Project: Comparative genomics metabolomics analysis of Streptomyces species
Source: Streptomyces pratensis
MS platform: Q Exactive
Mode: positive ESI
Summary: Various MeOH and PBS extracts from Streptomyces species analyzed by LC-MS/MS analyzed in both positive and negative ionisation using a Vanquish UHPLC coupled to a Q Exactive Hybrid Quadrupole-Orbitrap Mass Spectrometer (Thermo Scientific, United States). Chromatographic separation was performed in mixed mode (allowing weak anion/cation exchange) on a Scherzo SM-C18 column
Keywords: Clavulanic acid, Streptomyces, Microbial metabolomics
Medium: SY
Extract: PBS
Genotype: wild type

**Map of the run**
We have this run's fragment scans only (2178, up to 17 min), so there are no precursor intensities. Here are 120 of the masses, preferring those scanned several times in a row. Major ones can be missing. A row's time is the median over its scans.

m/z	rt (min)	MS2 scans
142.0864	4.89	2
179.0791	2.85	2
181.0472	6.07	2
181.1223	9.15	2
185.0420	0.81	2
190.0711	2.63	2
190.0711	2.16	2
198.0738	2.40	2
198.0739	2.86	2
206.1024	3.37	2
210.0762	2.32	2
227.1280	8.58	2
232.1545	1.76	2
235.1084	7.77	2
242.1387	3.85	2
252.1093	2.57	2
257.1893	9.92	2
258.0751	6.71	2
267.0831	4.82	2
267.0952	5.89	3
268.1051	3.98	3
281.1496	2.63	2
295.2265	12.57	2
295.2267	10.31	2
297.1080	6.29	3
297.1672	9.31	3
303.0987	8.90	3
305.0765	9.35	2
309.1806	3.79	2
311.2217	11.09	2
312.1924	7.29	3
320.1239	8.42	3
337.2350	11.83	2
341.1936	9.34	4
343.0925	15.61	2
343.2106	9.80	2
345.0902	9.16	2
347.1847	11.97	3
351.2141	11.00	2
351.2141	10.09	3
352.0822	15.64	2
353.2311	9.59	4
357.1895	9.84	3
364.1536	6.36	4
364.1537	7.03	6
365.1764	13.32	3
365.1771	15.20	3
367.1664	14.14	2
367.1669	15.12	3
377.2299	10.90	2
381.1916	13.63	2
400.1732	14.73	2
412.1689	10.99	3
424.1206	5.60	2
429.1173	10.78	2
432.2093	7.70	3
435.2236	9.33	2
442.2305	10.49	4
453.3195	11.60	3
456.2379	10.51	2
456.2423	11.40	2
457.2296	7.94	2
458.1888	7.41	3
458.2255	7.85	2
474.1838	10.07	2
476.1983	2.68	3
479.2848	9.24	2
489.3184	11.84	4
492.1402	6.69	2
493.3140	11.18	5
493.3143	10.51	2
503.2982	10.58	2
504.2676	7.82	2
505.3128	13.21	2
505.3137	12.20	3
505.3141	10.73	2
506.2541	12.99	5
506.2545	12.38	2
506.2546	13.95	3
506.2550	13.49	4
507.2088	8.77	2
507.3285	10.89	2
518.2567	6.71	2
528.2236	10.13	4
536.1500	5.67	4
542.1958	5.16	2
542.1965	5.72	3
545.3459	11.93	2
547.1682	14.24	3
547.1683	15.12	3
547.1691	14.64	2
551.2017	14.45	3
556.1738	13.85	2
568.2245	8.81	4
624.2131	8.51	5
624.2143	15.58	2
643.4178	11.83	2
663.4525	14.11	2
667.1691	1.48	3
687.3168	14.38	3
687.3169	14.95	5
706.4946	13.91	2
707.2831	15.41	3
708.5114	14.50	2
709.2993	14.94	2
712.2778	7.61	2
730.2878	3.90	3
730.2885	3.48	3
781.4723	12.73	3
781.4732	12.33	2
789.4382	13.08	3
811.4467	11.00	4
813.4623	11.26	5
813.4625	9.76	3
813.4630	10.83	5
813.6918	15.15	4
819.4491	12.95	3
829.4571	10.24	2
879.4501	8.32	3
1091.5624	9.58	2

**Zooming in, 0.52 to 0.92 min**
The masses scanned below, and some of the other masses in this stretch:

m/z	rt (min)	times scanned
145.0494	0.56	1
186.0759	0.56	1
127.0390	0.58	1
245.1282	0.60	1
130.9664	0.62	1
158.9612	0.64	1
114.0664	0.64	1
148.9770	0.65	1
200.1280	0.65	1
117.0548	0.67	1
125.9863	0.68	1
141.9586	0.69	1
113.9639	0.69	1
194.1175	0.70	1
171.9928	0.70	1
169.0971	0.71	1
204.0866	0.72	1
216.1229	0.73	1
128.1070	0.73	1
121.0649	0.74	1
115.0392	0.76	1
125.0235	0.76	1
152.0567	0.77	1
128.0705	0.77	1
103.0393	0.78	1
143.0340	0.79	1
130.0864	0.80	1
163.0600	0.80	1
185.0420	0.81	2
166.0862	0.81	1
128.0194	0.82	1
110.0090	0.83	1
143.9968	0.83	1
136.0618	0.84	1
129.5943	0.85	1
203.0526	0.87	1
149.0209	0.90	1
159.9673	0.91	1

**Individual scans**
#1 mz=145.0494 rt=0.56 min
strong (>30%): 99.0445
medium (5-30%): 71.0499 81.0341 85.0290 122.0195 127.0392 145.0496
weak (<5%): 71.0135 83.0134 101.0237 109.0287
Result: The ion is C6H9O4+. Confidence 1.00.
Fragment ions:
- 71.0499 C4H7O+ loss of C2H2O3
- 81.0341 C5H5O+ loss of CH2O2 + H2O
- 85.0290 C4H5O2+ loss of C2H4O2
- 99.0445 C5H7O2+ loss of CH2O2
- 127.0392 C6H7O3+ loss of H2O
- 145.0496 C6H9O4+ precursor

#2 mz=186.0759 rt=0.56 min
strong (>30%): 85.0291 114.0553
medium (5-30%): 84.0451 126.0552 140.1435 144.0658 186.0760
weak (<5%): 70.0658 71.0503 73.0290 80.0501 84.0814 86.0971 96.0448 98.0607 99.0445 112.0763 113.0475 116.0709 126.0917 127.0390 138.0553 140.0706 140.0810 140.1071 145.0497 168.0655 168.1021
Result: The ion is C8H12NO4+. Confidence 0.99.
Fragment ions:
- 84.0451 C4H6NO+
- 85.0291 C4H5O2+
- 114.0553 C5H8NO2+ loss of C3H4O2
- 126.0552 C6H8NO2+ loss of C2H4O2
- 144.0658 C6H10NO3+ loss of C2H2O
- 186.0760 C8H12NO4+ precursor

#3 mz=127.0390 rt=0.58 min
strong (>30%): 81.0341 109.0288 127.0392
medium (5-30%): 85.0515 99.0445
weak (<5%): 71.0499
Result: The ion is C6H7O3+. Confidence 1.00.
Fragment ions:
- 71.0499 C4H7O+ loss of C2O2
- 81.0341 C5H5O+ loss of CH2O2
- 99.0445 C5H7O2+ loss of CO
- 109.0288 C6H5O2+ loss of H2O
- 127.0392 C6H7O3+ precursor

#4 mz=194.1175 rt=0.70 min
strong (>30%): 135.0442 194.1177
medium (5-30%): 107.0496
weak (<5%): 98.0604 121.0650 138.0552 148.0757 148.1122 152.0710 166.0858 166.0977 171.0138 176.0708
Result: The ion is C11H16NO2+. Confidence 1.00.
Fragment ions:
- 107.0496 C7H7O+ loss of C4H9NO
- 135.0442 C8H7O2+ loss of C3H9N
- 194.1177 C11H16NO2+ precursor

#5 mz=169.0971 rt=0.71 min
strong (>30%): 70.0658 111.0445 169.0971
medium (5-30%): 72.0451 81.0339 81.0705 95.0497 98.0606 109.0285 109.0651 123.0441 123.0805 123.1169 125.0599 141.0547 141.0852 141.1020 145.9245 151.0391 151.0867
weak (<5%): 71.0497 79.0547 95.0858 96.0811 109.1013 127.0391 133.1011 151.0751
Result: The ion is C8H13N2O2+. Confidence 0.99.
Fragment ions:
- 70.0658 C4H8N+ loss of C4H5NO2
- 71.0497 C4H7O+ loss of C4H6N2O
- 72.0451 C3H6NO+ loss of C5H7NO
- 79.0547 C6H7+ loss of C2H6N2O2
- 81.0339 C5H5O+ loss of C3H8N2O
- 81.0705 C6H9+ loss of C2H4N2O2
- 95.0497 C6H7O+ loss of C2H6N2O
- 95.0858 C7H11+ loss of CH2N2O2
- 96.0811 C6H10N+ loss of C2H3NO2
- 98.0606 C5H8NO+ loss of C3H5NO
- 109.0285 C6H5O2+ loss of C2H8N2
- 109.0651 C7H9O+ loss of CH4N2O
- 111.0445 C6H7O2+ loss of C2H6N2
- 123.0441 C7H7O2+ loss of CH6N2
- 125.0599 C7H9O2+ loss of CH4N2
- 141.1020 C7H13N2O+ loss of CO
- 151.0867 C8H11N2O+ loss of H2O
- 169.0971 C8H13N2O2+ precursor

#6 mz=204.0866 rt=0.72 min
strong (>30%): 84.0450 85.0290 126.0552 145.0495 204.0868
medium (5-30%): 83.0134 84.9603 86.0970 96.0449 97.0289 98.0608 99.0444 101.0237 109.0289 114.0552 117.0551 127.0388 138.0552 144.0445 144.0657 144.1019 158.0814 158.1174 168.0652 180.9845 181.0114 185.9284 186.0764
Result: The ion is C8H14NO5+. Confidence 0.99.
Fragment ions:
- 83.0134 C4H3O2+
- 84.0450 C4H6NO+
- 85.0290 C4H5O2+
- 86.0970 C5H12N+
- 96.0449 C5H6NO+
- 97.0289 C5H5O2+
- 98.0608 C5H8NO+
- 99.0444 C5H7O2+
- 101.0237 C4H5O3+
- 109.0289 C6H5O2+
- 114.0552 C5H8NO2+ loss of C3H6O3
- 117.0551 C5H9O3+ loss of C3H5NO2
- 126.0552 C6H8NO2+ loss of C2H6O3
- 127.0388 C6H7O3+ loss of C2H7NO2
- 138.0552 C7H8NO2+
- 144.0657 C6H10NO3+ loss of C2H4O2
- 145.0495 C6H9O4+ loss of C2H5NO
- 158.0814 C7H12NO3+ loss of CH2O2
- 168.0652 C8H10NO3+ loss of 2 H2O
- 186.0764 C8H12NO4+ loss of H2O
- 204.0868 C8H14NO5+ precursor

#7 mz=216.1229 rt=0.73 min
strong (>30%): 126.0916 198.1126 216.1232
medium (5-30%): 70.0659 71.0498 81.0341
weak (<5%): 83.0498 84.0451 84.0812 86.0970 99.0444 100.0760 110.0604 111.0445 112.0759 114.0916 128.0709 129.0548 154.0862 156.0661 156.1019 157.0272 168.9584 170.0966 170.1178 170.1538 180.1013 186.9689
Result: The ion is C10H18NO4+. Confidence 1.00.
Fragment ions:
- 70.0659 C4H8N+
- 71.0498 C4H7O+
- 81.0341 C5H5O+
- 83.0498 C5H7O+
- 84.0812 C5H10N+
- 126.0916 C7H12NO+ loss of C3H6O3
- 129.0548 C6H9O3+ loss of C4H9NO
- 198.1126 C10H16NO3+ loss of H2O
- 216.1232 C10H18NO4+ precursor

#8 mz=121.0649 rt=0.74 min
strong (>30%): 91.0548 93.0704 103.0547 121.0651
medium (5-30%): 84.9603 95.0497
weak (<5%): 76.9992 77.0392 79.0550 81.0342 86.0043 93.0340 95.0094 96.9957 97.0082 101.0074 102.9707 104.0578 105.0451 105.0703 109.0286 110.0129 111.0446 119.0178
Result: The ion is C8H9O+. Confidence 1.00.
Fragment ions:
- 77.0392 C6H5+ loss of C2H4O
- 79.0550 C6H7+ loss of C2H2O
- 91.0548 C7H7+ loss of CH2O
- 93.0704 C7H9+ loss of CO
- 95.0497 C6H7O+ loss of C2H2
- 103.0547 C8H7+ loss of H2O
- 121.0651 C8H9O+ precursor

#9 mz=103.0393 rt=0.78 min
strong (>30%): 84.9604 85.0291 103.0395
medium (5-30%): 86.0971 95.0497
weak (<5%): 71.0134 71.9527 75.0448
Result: Losses from the precursor: H2O to 85.0291. Fragments with one fitting formula: 85.0291 C4H5O2+.

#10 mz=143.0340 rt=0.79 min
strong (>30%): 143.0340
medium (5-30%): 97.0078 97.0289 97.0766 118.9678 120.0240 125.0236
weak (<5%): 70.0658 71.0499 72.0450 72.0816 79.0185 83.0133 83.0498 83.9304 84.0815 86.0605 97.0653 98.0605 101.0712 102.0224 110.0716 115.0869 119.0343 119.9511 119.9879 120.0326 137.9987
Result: Losses from the precursor: H2O to 125.0236, CH2O2 to 97.0289, C2H4O2 to 83.0133. Fragments with one fitting formula: 125.0236 C6H5O3+, 97.0289 C5H5O2+, 83.0498 C5H7O+, 83.0133 C4H3O2+, 79.0185 C5H3O+, 71.0499 C4H7O+.

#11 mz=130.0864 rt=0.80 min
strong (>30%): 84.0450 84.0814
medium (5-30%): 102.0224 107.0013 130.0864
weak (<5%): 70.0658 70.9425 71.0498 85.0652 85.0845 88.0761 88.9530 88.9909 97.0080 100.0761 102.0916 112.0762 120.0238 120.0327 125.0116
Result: The ion is C6H12NO2+. Confidence 1.00.
Fragment ions:
- 70.0658 C4H8N+ loss of C2H4O2
- 84.0450 C4H6NO+ loss of C2H6O
- 84.0814 C5H10N+ loss of CH2O2
- 130.0864 C6H12NO2+ precursor

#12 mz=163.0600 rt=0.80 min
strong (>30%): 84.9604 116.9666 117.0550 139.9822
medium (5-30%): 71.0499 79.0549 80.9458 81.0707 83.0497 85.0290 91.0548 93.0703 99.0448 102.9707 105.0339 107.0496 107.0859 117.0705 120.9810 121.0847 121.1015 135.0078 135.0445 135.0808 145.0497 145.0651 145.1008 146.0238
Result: Ion formula probably C6H11O5+. Some main peaks are unassigned, so the spectrum may be mixed.

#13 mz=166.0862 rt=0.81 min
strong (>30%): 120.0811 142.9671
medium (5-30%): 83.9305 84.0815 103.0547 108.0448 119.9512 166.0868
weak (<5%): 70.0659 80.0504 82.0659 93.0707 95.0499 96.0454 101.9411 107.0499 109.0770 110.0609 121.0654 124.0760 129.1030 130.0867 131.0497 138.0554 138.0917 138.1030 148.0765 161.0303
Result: C9H12NO2+; most likely C9H11NO2 as [M+H]+. No structure assigned. Confidence 0.95.
Structure candidates for C9H11NO2 [M+H]+, most likely first:
- 0.47 Phenylalanine, NC(Cc1ccccc1)C(=O)O
- 0.53 not listed
Fragment ions:
- 84.0815 C5H10N+ loss of C4H2O2
- 103.0547 C8H7+ loss of CH5NO2
- 108.0448 C6H6NO+ loss of C3H6O
- 120.0811 C8H10N+ loss of CH2O2
- 121.0654 C8H9O+ loss of CH3NO
- 124.0760 C7H10NO+ loss of C2H2O
- 138.0554 C7H8NO2+ loss of C2H4
- 166.0868 C9H12NO2+ precursor

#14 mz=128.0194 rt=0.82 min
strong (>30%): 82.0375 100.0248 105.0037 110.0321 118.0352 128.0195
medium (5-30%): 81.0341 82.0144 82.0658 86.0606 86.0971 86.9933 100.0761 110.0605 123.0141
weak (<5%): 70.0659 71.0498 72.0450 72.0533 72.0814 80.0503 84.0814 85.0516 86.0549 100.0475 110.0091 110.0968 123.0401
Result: Probably not a sample metabolite as such: magnesium adduct ion, MgC3H6NO3+. Confidence 0.63.

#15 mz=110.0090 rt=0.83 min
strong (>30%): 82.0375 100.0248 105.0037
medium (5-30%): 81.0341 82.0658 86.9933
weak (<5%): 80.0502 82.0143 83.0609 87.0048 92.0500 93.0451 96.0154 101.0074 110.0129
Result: Probably not a sample metabolite as such: magnesium adduct ion, MgC3H4NO2+. Confidence 0.96.

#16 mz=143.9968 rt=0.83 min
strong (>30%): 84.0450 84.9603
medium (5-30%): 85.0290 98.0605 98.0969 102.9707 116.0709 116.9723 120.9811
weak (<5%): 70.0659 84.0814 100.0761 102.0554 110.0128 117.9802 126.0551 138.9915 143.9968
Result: Probably not a sample metabolite as such: calcium adduct ion, CaC4H5N2Na+. A better scan would help confirm this. Confidence 0.78.

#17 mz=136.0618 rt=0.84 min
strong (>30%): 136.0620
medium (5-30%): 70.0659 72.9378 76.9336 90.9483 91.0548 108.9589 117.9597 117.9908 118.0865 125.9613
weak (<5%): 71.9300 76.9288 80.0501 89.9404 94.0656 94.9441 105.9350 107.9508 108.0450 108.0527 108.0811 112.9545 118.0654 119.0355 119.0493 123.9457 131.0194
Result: Ion formula probably C5H6N5+.

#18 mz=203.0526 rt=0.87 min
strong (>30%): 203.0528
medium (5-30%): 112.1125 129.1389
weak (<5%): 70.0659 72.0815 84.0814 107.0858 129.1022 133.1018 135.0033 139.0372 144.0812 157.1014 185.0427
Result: Unknown.

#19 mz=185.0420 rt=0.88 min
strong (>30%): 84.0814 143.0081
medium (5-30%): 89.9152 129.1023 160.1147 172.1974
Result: No annotation.

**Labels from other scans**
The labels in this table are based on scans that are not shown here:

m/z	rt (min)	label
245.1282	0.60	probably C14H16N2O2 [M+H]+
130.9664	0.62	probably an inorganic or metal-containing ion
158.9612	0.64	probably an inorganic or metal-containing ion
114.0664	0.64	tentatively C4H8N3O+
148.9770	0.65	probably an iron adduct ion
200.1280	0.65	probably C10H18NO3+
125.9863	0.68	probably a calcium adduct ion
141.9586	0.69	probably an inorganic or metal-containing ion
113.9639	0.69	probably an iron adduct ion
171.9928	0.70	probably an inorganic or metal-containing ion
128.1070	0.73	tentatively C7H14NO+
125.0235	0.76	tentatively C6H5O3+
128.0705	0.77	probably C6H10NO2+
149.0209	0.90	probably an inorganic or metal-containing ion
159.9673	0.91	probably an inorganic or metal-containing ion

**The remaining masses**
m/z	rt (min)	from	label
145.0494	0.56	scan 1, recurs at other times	C6H9O4+ (perhaps background, or a peak's tail)
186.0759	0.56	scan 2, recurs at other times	C8H12NO4+ (perhaps background, or a peak's tail)
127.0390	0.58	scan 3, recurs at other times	C6H7O3+ (perhaps background, or a peak's tail)
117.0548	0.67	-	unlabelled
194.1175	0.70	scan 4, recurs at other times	C11H16NO2+ (perhaps background, or a peak's tail)
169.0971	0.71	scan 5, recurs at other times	C8H13N2O2+ (perhaps background, or a peak's tail)
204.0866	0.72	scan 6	C8H14NO5+
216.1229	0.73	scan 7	C10H18NO4+
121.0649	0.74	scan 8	C8H9O+
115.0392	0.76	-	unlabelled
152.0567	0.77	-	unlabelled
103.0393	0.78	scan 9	unlabelled
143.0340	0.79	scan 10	unlabelled
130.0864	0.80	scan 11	C6H12NO2+
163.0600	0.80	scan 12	tentatively C6H11O5+ (the spectrum may be mixed)
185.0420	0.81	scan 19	unlabelled
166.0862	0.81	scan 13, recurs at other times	probably C9H11NO2 [M+H]+ (perhaps background, or a peak's tail)
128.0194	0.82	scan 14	probably a magnesium adduct ion
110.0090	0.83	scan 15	probably a magnesium adduct ion
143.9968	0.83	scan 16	probably a calcium adduct ion
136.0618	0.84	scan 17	tentatively C5H6N5+
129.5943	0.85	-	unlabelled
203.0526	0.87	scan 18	unlabelled